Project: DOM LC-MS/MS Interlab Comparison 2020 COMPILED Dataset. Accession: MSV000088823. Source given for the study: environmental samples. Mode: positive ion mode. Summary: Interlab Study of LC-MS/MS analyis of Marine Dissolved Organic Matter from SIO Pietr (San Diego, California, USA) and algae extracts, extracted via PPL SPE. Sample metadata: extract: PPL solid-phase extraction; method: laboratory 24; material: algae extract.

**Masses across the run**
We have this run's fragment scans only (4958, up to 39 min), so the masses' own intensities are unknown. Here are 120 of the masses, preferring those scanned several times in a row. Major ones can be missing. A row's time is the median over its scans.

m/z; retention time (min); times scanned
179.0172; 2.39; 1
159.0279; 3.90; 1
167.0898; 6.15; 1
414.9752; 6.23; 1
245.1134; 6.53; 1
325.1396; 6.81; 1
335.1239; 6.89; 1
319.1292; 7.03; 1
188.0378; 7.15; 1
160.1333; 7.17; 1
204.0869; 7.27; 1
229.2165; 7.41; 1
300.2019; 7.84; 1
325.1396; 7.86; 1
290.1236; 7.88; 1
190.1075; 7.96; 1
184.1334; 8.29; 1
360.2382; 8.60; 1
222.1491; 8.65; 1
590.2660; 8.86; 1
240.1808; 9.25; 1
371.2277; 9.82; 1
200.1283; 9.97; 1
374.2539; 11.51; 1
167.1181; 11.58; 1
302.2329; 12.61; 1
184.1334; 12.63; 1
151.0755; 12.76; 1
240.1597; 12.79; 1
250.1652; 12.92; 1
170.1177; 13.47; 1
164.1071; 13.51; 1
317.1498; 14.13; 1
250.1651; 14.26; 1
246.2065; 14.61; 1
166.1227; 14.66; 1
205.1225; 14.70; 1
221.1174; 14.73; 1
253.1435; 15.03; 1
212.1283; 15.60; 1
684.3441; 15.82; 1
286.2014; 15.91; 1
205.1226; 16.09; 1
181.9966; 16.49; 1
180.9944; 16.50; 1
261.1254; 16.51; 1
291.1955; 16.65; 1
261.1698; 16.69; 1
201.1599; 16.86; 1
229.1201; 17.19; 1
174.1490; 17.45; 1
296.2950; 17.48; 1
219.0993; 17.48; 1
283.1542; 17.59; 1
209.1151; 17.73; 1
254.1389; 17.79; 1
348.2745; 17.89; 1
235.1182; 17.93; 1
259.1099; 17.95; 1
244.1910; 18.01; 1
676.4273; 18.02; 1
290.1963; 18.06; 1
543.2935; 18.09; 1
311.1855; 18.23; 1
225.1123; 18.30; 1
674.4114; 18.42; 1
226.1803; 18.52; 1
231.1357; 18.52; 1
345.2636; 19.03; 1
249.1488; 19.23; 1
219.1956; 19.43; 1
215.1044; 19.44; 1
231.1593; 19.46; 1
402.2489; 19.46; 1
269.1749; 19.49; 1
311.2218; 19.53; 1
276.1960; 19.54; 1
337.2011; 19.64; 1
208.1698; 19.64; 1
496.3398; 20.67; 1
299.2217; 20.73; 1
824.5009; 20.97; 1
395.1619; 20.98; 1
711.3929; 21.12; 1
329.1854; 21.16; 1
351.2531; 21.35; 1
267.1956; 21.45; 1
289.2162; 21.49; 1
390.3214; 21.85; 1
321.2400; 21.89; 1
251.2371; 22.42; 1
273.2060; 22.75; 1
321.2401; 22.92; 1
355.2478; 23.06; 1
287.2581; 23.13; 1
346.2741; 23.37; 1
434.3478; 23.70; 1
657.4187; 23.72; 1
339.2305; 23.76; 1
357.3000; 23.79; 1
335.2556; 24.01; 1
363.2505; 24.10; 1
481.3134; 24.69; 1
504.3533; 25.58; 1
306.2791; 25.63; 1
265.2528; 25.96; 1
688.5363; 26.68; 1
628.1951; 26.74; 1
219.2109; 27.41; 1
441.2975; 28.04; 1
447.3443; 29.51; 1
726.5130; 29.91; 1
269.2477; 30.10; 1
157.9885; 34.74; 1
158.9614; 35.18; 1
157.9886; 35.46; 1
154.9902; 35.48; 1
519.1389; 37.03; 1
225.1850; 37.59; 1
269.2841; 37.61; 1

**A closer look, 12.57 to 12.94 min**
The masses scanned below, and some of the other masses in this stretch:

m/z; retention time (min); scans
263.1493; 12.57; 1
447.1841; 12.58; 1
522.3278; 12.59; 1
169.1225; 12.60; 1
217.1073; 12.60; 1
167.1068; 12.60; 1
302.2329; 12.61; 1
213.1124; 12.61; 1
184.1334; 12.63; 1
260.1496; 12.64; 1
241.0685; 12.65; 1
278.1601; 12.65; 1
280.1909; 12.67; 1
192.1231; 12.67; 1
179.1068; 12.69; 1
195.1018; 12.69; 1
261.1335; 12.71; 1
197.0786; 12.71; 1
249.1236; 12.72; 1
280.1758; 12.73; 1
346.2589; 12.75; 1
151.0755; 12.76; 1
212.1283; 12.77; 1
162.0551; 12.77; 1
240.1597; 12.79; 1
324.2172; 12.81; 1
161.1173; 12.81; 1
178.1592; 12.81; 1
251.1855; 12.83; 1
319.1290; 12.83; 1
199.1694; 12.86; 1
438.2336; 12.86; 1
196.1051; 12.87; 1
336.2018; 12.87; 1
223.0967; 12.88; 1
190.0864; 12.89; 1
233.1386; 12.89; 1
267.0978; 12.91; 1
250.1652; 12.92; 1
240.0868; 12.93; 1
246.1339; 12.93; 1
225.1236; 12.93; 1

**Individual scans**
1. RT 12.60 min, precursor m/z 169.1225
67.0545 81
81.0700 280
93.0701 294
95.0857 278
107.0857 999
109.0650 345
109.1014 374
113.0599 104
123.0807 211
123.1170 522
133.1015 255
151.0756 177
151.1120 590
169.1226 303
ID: Composition C10H17O2+; not identified further. Estimated probability 1.00.
Peak assignments: 169.1226 C10H17O2+ (precursor); 151.1120 C10H15O+ (H2O lost); 133.1015 C10H13+ (2 H2O lost); 123.1170 C9H15+ (CH2O2 lost); 123.0807 C8H11O+ (C2H6O lost); 113.0599 C6H9O2+ (C4H8 lost); 109.1014 C8H13+ (C2H4O2 lost); 109.0650 C7H9O+ (C3H8O lost); 107.0857 C8H11+ (C2H6O2 lost); 95.0857 C7H11+ (C3H6O2 lost); 93.0701 C7H9+ (C3H8O2 lost); 81.0700 C6H9+ (C4H8O2 lost); 67.0545 C5H7+

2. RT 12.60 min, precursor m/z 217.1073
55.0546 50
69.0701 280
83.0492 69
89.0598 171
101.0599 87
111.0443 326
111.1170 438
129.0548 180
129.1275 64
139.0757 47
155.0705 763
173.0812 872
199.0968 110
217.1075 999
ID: Ion formula probably C10H17O5+. Estimated probability 0.82.
Peak assignments: 217.1075 C10H17O5+ (precursor); 199.0968 C10H15O4+ (H2O lost); 173.0812 C8H13O4+ (C2H4O lost); 155.0705 C8H11O3+ (C2H6O2 lost); 139.0757 C8H11O2+ (C2H6O3 lost); 129.1275 C8H17O+ (C2O4 lost); 129.0548 C6H9O3+ (C4H8O2 lost); 111.1170 C8H15+; 111.0443 C6H7O2+; 101.0599 C5H9O2+; 89.0598 C4H9O2+; 83.0492 C5H7O+; 69.0701 C5H9+; 55.0546 C4H7+

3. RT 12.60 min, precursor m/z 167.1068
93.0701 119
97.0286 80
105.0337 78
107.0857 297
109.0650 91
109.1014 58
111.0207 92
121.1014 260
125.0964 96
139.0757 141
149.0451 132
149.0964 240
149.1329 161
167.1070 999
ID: Composition C10H15O2+; not identified further. Estimated probability 1.00.
Peak assignments: 167.1070 C10H15O2+ (precursor); 149.0964 C10H13O+ (H2O lost); 139.0757 C8H11O2+ (C2H4 lost); 125.0964 C8H13O+ (C2H2O lost); 109.1014 C8H13+ (C2H2O2 lost); 109.0650 C7H9O+ (C3H6O lost); 107.0857 C8H11+ (C2H4O2 lost); 105.0337 C7H5O+; 97.0286 C5H5O2+ (C5H10 lost); 93.0701 C7H9+ (C3H6O2 lost)

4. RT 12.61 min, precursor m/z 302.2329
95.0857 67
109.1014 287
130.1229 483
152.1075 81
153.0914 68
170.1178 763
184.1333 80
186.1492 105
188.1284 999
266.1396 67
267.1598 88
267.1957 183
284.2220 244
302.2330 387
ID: Ion C16H32NO4+, likely [M+H]+ of C16H31NO4; structure open. Estimated probability 0.93.
Peak assignments: 302.2330 C16H32NO4+ (precursor); 284.2220 C16H30NO3+ (H2O lost); 267.1957 C16H27O3+ (H2O + NH3 lost); 188.1284 C9H18NO3+; 186.1492 C10H20NO2+; 184.1333 C10H18NO2+; 170.1178 C9H16NO2+; 153.0914 C9H13O2+; 152.1075 C9H14NO+; 130.1229 C7H16NO+; 109.1014 C8H13+; 95.0857 C7H11+

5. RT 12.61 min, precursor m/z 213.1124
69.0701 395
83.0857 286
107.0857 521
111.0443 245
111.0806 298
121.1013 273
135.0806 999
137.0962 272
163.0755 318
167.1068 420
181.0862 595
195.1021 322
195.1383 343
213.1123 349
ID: Composition C11H17O4+; not identified further. Estimated probability 1.00.
Peak assignments: 213.1123 C11H17O4+ (precursor); 195.1021 C11H15O3+ (H2O lost); 181.0862 C10H13O3+ (CH4O lost); 167.1068 C10H15O2+ (CH2O2 lost); 163.0755 C10H11O2+; 137.0962 C9H13O+ (C2H4O3 lost); 135.0806 C9H11O+ (C2H6O3 lost); 111.0806 C7H11O+; 111.0443 C6H7O2+; 107.0857 C8H11+; 83.0857 C6H11+; 69.0701 C5H9+

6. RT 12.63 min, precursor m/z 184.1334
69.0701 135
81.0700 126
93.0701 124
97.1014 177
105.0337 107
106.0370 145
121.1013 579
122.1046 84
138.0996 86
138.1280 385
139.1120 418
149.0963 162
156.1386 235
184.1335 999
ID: Composition C10H18NO2+; not identified further. Estimated probability 1.00.
Peak assignments: 184.1335 C10H18NO2+ (precursor); 156.1386 C9H18NO+ (CO lost); 149.0963 C10H13O+ (H2O + NH3 lost); 139.1120 C9H15O+ (CH3NO lost); 138.1280 C9H16N+ (CH2O2 lost); 97.1014 C7H13+ (C3H5NO2 lost); 93.0701 C7H9+ (C3H9NO2 lost); 81.0700 C6H9+; 69.0701 C5H9+

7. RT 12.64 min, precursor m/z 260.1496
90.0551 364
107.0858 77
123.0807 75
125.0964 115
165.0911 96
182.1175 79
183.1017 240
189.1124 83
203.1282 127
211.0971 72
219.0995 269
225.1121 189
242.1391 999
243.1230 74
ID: Ion C12H22NO5+, likely [M+H]+ of C12H21NO5; structure open. Estimated probability 0.92.
Peak assignments: 243.1230 C12H19O5+ (NH3 lost); 242.1391 C12H20NO4+ (H2O lost); 225.1121 C12H17O4+ (H2O + NH3 lost); 211.0971 C11H15O4+; 203.1282 C10H19O4+ (C2H3NO lost); 189.1124 C9H17O4+ (C3H5NO lost); 183.1017 C10H15O3+ (C2H7NO2 lost); 182.1175 C10H16NO2+ (C2H6O3 lost); 165.0911 C10H13O2+; 125.0964 C8H13O+; 123.0807 C8H11O+; 107.0858 C8H11+; 90.0551 C3H8NO2+
Possible structures for C12H21NO5 [M+H]+ (probability): CC(NC(=O)CCCCCCCC(=O)O)C(=O)O (in silico) (13%); 10-(carboxymethylamino)-10-oxodecanoic acid, O=C(O)CCCCCCCCC(=O)NCC(=O)O (6%); 9-(2-carboxyethylamino)-9-oxononanoic acid, O=C(O)CCCCCCCC(=O)NCCC(=O)O (in silico) (4%); CN(CC(=O)O)C(=O)CCCCCCCC(=O)O (in silico) (3%); none of these (74%)

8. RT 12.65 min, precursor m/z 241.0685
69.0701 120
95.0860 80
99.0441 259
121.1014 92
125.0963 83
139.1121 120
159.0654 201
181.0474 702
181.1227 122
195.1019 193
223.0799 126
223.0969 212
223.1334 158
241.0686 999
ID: Ion formula probably C9H14NaO6+. Estimated probability 0.69.
Peak assignments: 241.0686 C9H14NaO6+ (precursor); 181.0474 C7H10NaO4+ (C2H4O2 lost); 159.0654 C7H11O4+ (C2H3NaO2 lost); 99.0441 C5H7O2+; 95.0860 C7H11+; 69.0701 C5H9+
Possible structures for C9H14O6 [M+Na]+ (probability): triacetin, CC(=O)OCC(COC(C)=O)OC(C)=O (25%); none of these (75%)

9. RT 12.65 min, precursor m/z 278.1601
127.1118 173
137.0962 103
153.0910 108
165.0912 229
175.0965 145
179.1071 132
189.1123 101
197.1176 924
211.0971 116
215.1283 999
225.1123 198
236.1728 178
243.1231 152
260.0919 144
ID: Ion C12H24NO6+, likely [M+NH4]+ of C12H20O6; structure open. Estimated probability 0.98.
Peak assignments: 243.1231 C12H19O5+ (H2O + NH3 lost); 225.1123 C12H17O4+ (2 H2O + NH3 lost); 215.1283 C11H19O4+ (CH5NO2 lost); 211.0971 C11H15O4+; 197.1176 C11H17O3+; 189.1123 C9H17O4+ (C3H7NO2 lost); 179.1071 C11H15O2+; 175.0965 C8H15O4+; 165.0912 C10H13O2+; 153.0910 C9H13O2+; 137.0962 C9H13O+; 127.1118 C8H15O+

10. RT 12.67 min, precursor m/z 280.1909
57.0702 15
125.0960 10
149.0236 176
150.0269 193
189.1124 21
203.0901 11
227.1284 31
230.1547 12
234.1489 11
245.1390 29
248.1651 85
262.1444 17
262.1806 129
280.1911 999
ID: Ion formula probably C16H26NO3+. Estimated probability 0.58.
Peak assignments: 280.1911 C16H26NO3+ (precursor); 262.1806 C16H24NO2+ (H2O lost); 248.1651 C15H22NO2+ (CH4O lost); 234.1489 C14H20NO2+ (C2H6O lost); 230.1547 C15H20NO+; 149.0236 C8H5O3+; 125.0960 C8H13O+; 57.0702 C4H9+

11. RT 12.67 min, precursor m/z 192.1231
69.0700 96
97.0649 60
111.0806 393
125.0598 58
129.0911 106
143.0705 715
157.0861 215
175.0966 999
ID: Composition C8H18NO4+; not identified further. Estimated probability 1.00.
Peak assignments: 175.0966 C8H15O4+ (NH3 lost); 157.0861 C8H13O3+ (H2O + NH3 lost); 143.0705 C7H11O3+; 129.0911 C7H13O2+ (CH5NO2 lost); 125.0598 C7H9O2+; 111.0806 C7H11O+; 97.0649 C6H9O+; 69.0700 C5H9+

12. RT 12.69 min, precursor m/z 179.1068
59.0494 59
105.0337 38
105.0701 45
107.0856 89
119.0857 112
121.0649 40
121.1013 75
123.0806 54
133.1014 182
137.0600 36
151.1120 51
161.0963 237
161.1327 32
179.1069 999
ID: Composition C11H15O2+; not identified further. Estimated probability 1.00.
Peak assignments: 179.1069 C11H15O2+ (precursor); 161.0963 C11H13O+ (H2O lost); 151.1120 C10H15O+ (CO lost); 137.0600 C8H9O2+ (C3H6 lost); 133.1014 C10H13+ (CH2O2 lost); 123.0806 C8H11O+ (C3H4O lost); 121.0649 C8H9O+ (C3H6O lost); 119.0857 C9H11+ (C2H4O2 lost); 107.0856 C8H11+ (C3H4O2 lost); 105.0701 C8H9+ (C3H6O2 lost); 105.0337 C7H5O+ (C4H10O lost); 59.0494 C3H7O+

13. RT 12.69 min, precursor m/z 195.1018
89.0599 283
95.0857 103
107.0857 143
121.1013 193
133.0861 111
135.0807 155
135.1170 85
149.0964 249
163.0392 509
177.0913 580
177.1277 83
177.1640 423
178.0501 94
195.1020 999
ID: Composition C11H15O3+; not identified further. Estimated probability 1.00.
Peak assignments: 195.1020 C11H15O3+ (precursor); 177.0913 C11H13O2+ (H2O lost); 149.0964 C10H13O+ (CH2O2 lost); 135.0807 C9H11O+ (C2H4O2 lost); 107.0857 C8H11+ (C3H4O3 lost); 95.0857 C7H11+

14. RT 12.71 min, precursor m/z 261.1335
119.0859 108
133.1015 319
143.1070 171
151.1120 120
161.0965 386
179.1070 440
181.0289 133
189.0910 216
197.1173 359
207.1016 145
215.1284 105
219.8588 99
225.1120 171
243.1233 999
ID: Elutes with scan 9, and the two masses fit one molecule, C12H20O6, as [M+NH4]+ there and [M+H]+ here. The ion is then C12H21O6+.
Peak assignments: 243.1233 C12H19O5+ (H2O lost); 225.1120 C12H17O4+ (2 H2O lost); 215.1284 C11H19O4+ (CH2O2 lost); 207.1016 C12H15O3+ (3 H2O lost); 197.1173 C11H17O3+ (CH2O2 + H2O lost); 189.0910 C12H13O2+; 179.1070 C11H15O2+; 161.0965 C11H13O+; 151.1120 C10H15O+; 143.1070 C8H15O2+; 133.1015 C10H13+; 119.0859 C9H11+

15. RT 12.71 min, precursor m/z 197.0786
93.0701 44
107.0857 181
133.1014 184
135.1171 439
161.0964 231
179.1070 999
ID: Ion formula probably C8H14NaO4+. Much of the strong signal is not assigned to this ion.

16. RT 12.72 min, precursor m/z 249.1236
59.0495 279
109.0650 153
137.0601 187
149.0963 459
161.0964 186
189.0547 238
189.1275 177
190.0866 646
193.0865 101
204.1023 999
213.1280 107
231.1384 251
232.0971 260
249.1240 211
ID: Ion formula probably C13H17N2O3+. Estimated probability 0.87.
Peak assignments: 249.1240 C13H17N2O3+ (precursor); 232.0971 C13H14NO3+ (NH3 lost); 204.1023 C12H14NO2+ (CH3NO lost); 193.0865 C11H13O3+ (C2H4N2 lost); 190.0866 C11H12NO2+ (C2H5NO lost); 189.0547 C11H9O3+ (C2H8N2 lost); 161.0964 C11H13O+ (C2H4N2O2 lost); 149.0963 C10H13O+; 137.0601 C8H9O2+; 109.0650 C7H9O+; 59.0495 C3H7O+

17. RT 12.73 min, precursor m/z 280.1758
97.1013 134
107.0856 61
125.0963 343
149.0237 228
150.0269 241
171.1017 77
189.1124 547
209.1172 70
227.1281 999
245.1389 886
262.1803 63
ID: Ion C12H26NO6+, likely [M+NH4]+ of C12H22O6; structure open. Estimated probability 0.95.
Peak assignments: 245.1389 C12H21O5+ (H2O + NH3 lost); 227.1281 C12H19O4+ (2 H2O + NH3 lost); 209.1172 C12H17O3+; 189.1124 C9H17O4+ (C3H9NO2 lost); 171.1017 C9H15O3+; 125.0963 C8H13O+; 107.0856 C8H11+; 97.1013 C7H13+

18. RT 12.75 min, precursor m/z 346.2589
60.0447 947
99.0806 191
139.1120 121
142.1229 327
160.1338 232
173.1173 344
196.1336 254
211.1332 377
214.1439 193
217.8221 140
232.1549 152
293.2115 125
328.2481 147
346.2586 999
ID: Candidate ion formulas, none certain: C18H36NO5+, score 0.89. The first would be C18H35NO5 as [M+H]+. If C18H36NO5+: assigned product ions: 328.2481 C18H34NO4+, 293.2115 C18H29O3+, 232.1549 C11H22NO4+, 214.1439 C11H20NO3+, 173.1173 C9H17O3+, 160.1338 C8H18NO2+, 142.1229 C8H16NO+, 139.1120 C9H15O+, 99.0806 C6H11O+, 60.0447 C2H6NO+. Neutral losses: H2O to 328.2481.

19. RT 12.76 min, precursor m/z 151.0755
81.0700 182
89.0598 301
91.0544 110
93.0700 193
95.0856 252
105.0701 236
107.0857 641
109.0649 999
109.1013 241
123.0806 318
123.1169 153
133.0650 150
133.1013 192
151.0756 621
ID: Ion C9H11O2+, likely [M+H]+ of C9H10O2; structure open. Estimated probability 0.80.
Peak assignments: 151.0756 C9H11O2+ (precursor); 133.0650 C9H9O+ (H2O lost); 123.0806 C8H11O+ (CO lost); 109.0649 C7H9O+ (C2H2O lost); 107.0857 C8H11+ (CO2 lost); 105.0701 C8H9+ (CH2O2 lost); 95.0856 C7H11+ (C2O2 lost); 93.0700 C7H9+ (C2H2O2 lost); 91.0544 C7H7+ (C2H4O2 lost); 81.0700 C6H9+ (C3H2O2 lost)

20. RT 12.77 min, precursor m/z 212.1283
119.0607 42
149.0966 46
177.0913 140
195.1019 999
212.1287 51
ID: Composition C11H18NO3+; not identified further. Estimated probability 0.99.
Peak assignments: 212.1287 C11H18NO3+ (precursor); 195.1019 C11H15O3+ (NH3 lost); 177.0913 C11H13O2+ (H2O + NH3 lost); 149.0966 C10H13O+ (CH5NO2 lost)

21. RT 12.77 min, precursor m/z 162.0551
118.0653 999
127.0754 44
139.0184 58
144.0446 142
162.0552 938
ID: Composition C9H8NO2+; not identified further. This ion alone may not settle the call. Estimated probability 0.92.
Peak assignments: 162.0552 C9H8NO2+ (precursor); 144.0446 C9H6NO+ (H2O lost); 118.0653 C8H8N+ (CO2 lost)

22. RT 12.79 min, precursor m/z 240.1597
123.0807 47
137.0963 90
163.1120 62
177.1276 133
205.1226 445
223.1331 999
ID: Composition C13H22NO3+; not identified further. Estimated probability 1.00.
Peak assignments: 223.1331 C13H19O3+ (NH3 lost); 205.1226 C13H17O2+ (H2O + NH3 lost); 177.1276 C12H17O+ (CH5NO2 lost); 163.1120 C11H15O+ (C2H7NO2 lost); 137.0963 C9H13O+; 123.0807 C8H11O+

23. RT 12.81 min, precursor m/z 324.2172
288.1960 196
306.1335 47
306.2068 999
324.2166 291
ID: Ion C18H30NO4+, likely [M+H]+ of C18H29NO4; structure open. Estimated probability 0.94.
Peak assignments: 324.2166 C18H30NO4+ (precursor); 306.2068 C18H28NO3+ (H2O lost); 288.1960 C18H26NO2+ (2 H2O lost)
Possible structures for C18H29NO4 [M+H]+ (probability): CCCCCC(O)C=CCN(C)CC(O)c1ccc(O)c(O)c1 (12%); none of these (88%)

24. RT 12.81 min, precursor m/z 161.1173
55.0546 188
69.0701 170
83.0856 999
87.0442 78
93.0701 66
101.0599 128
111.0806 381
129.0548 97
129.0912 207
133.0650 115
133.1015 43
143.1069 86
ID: Composition C8H17O3+; not identified further. Estimated probability 1.00.
Peak assignments: 143.1069 C8H15O2+ (H2O lost); 129.0912 C7H13O2+ (CH4O lost); 111.0806 C7H11O+; 101.0599 C5H9O2+ (C3H8O lost); 93.0701 C7H9+; 87.0442 C4H7O2+ (C4H10O lost); 83.0856 C6H11+ (C2H6O3 lost); 69.0701 C5H9+ (C3H8O3 lost); 55.0546 C4H7+

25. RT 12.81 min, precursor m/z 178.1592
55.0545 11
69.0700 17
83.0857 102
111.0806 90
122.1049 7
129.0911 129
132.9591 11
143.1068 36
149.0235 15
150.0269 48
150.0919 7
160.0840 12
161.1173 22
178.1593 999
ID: By mass alone: 83.0857 C6H11+, 69.0700 C5H9+, 55.0545 C4H7+.

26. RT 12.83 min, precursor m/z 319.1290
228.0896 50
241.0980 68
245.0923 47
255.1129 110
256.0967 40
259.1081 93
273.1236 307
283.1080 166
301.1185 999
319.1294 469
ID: Ion C16H19N2O5+, likely [M+H]+ of C16H18N2O5; structure open. Estimated probability 0.89.
Peak assignments: 319.1294 C16H19N2O5+ (precursor); 301.1185 C16H17N2O4+ (H2O lost); 283.1080 C16H15N2O3+ (2 H2O lost); 273.1236 C15H17N2O3+ (CH2O2 lost); 259.1081 C14H15N2O3+ (C2H4O2 lost); 256.0967 C15H14NO3+ (CH5NO2 lost); 255.1129 C15H15N2O2+ (CH2O2 + H2O lost); 245.0923 C13H13N2O3+ (C3H6O2 lost); 241.0980 C14H13N2O2+ (C2H6O3 lost)

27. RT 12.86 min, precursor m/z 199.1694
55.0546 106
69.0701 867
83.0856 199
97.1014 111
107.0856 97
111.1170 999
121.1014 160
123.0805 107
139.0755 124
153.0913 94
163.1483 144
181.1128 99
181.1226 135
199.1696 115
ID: Ion C12H23O2+, likely [M+H]+ of C12H22O2; structure open. Estimated probability 0.89.
Peak assignments: 199.1696 C12H23O2+ (precursor); 163.1483 C12H19+ (2 H2O lost); 111.1170 C8H15+ (C4H8O2 lost); 107.0856 C8H11+; 97.1014 C7H13+; 83.0856 C6H11+; 69.0701 C5H9+; 55.0546 C4H7+

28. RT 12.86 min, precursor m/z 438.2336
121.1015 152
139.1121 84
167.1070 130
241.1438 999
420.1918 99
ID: Ion formula probably C19H36NO10+. Estimated probability 0.86.
Peak assignments: 241.1438 C13H21O4+; 167.1070 C10H15O2+; 139.1121 C9H15O+

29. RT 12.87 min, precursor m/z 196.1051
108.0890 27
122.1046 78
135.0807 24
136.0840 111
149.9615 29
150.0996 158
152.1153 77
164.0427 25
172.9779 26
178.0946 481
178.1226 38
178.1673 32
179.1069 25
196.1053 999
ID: Composition C11H15O3+; not identified further. What was isolated is the M+1 isotope of that ion.

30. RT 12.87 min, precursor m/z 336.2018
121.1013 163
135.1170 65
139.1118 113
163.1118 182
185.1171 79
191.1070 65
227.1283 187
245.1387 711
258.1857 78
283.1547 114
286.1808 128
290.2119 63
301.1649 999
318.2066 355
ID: Ion C15H30NO7+, likely [M+NH4]+ of C15H26O7; structure open. Estimated probability 0.94.
Peak assignments: 301.1649 C15H25O6+ (H2O + NH3 lost); 283.1547 C15H23O5+ (2 H2O + NH3 lost); 245.1387 C12H21O5+ (C3H9NO2 lost); 227.1283 C12H19O4+; 191.1070 C12H15O2+; 185.1171 C10H17O3+; 163.1118 C11H15O+; 139.1118 C9H15O+; 135.1170 C10H15+

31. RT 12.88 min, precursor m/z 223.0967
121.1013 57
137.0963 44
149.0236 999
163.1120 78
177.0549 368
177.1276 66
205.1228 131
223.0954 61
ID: Composition C12H15O4+; not identified further. Estimated probability 1.00.
Peak assignments: 223.0954 C12H15O4+ (precursor); 177.0549 C10H9O3+ (C2H6O lost); 149.0236 C8H5O3+ (C4H10O lost); 137.0963 C9H13O+ (C3H2O3 lost)

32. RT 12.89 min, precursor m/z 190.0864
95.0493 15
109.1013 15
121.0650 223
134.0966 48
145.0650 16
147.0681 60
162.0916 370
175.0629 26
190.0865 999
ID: Composition C11H12NO2+; not identified further. Estimated probability 1.00.
Peak assignments: 190.0865 C11H12NO2+ (precursor); 162.0916 C10H12NO+ (CO lost); 147.0681 C9H9NO+•; 145.0650 C10H9O+ (CH3NO lost); 134.0966 C9H12N+ (C2O2 lost); 121.0650 C8H9O+ (C3H3NO lost); 95.0493 C6H7O+ (C5H5NO lost)

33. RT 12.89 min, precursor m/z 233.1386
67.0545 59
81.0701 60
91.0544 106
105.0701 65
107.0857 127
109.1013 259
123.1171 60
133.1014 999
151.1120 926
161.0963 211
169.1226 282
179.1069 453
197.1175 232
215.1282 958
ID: Level 3: related to the [M+H]+ ion of Hydroxysebacic acid, O=C(O)CCCCCCC(O)CC(=O)O, with +CH2 (+14.0157 Da). That gives C11H20O5 ([M+H]+). Probably one more CH2 (methylated form or homolog); the site is not known. The formula is firmer than the structure.
Peak assignments: 215.1282 C11H19O4+ (H2O lost); 197.1175 C11H17O3+ (2 H2O lost); 179.1069 C11H15O2+ (3 H2O lost); 169.1226 C10H17O2+ (CH2O2 + H2O lost); 161.0963 C11H13O+; 151.1120 C10H15O+; 133.1014 C10H13+; 123.1171 C9H15+; 109.1013 C8H13+; 107.0857 C8H11+; 105.0701 C8H9+; 91.0544 C7H7+; 81.0701 C6H9+; 67.0545 C5H7+

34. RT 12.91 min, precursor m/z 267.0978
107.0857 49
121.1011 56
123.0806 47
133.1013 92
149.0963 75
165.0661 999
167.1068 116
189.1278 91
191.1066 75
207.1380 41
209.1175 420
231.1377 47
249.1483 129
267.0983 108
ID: Ion formula probably C12H15N2O5+. Estimated probability 0.51.
Peak assignments: 267.0983 C12H15N2O5+ (precursor); 167.1068 C10H15O2+ (C2N2O3 lost); 165.0661 C8H9N2O2+; 149.0963 C10H13O+; 133.1013 C10H13+; 123.0806 C8H11O+; 107.0857 C8H11+

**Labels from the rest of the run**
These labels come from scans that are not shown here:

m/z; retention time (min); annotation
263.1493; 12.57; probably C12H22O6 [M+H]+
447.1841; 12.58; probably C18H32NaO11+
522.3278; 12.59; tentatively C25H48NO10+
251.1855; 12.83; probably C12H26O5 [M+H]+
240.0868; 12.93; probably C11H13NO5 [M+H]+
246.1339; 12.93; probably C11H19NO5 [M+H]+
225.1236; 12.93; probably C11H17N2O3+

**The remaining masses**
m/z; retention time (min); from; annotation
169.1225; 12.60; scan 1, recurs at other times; C10H17O2+ (perhaps background, or a peak's tail)
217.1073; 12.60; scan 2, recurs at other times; tentatively C10H17O5+ (perhaps background, or a peak's tail)
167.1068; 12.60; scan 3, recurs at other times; C10H15O2+ (perhaps background, or a peak's tail)
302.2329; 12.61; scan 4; probably C16H31NO4 [M+H]+
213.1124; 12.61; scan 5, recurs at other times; C11H17O4+ (perhaps background, or a peak's tail)
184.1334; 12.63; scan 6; C10H18NO2+
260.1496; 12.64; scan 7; probably C12H21NO5 [M+H]+
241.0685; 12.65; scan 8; tentatively C9H14NaO6+
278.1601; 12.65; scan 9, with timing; probably [M+NH4]+ of the molecule that gives 261.1335 (C12H20O6)
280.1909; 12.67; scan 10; tentatively C16H26NO3+
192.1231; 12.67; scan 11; C8H18NO4+
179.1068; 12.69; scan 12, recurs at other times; C11H15O2+ (perhaps background, or a peak's tail)
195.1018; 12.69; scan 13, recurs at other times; C11H15O3+ (perhaps background, or a peak's tail)
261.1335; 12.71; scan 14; probably C12H20O6 [M+H]+
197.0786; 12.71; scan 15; tentatively C8H14NaO4+ (the spectrum may be mixed)
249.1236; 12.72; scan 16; tentatively C13H17N2O3+
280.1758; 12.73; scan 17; probably C12H22O6 [M+NH4]+
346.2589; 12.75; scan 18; unknown
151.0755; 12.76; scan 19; probably C9H10O2 [M+H]+
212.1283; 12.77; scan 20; C11H18NO3+
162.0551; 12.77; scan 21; probably C9H8NO2+
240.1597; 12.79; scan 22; C13H22NO3+
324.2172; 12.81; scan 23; probably C18H29NO4 [M+H]+
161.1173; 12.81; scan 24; C8H17O3+
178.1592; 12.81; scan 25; unknown
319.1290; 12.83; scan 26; probably C16H18N2O5 [M+H]+
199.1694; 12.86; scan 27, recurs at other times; probably C12H22O2 [M+H]+ (perhaps background, or a peak's tail)
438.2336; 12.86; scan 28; tentatively C19H36NO10+
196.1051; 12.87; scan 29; perhaps an isotope peak of C11H15O3+
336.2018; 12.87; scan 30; probably C15H26O7 [M+NH4]+
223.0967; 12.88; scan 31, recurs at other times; C12H15O4+ (perhaps background, or a peak's tail)
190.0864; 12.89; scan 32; C11H12NO2+
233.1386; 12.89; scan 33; probably C11H20O5 [M+H]+
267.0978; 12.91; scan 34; tentatively C12H15N2O5+
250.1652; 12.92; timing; probably [M+NH4]+ of the molecule that gives 233.1386 (C11H20O5)

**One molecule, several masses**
- At 12.71 min, 2 masses probably come from one molecule, C12H20O6: 261.1335 [M+H]+ and 278.1601 [M+NH4]+.
- At 12.89 min, 2 masses probably come from one molecule, C11H20O5: 233.1386 [M+H]+ and 250.1652 [M+NH4]+.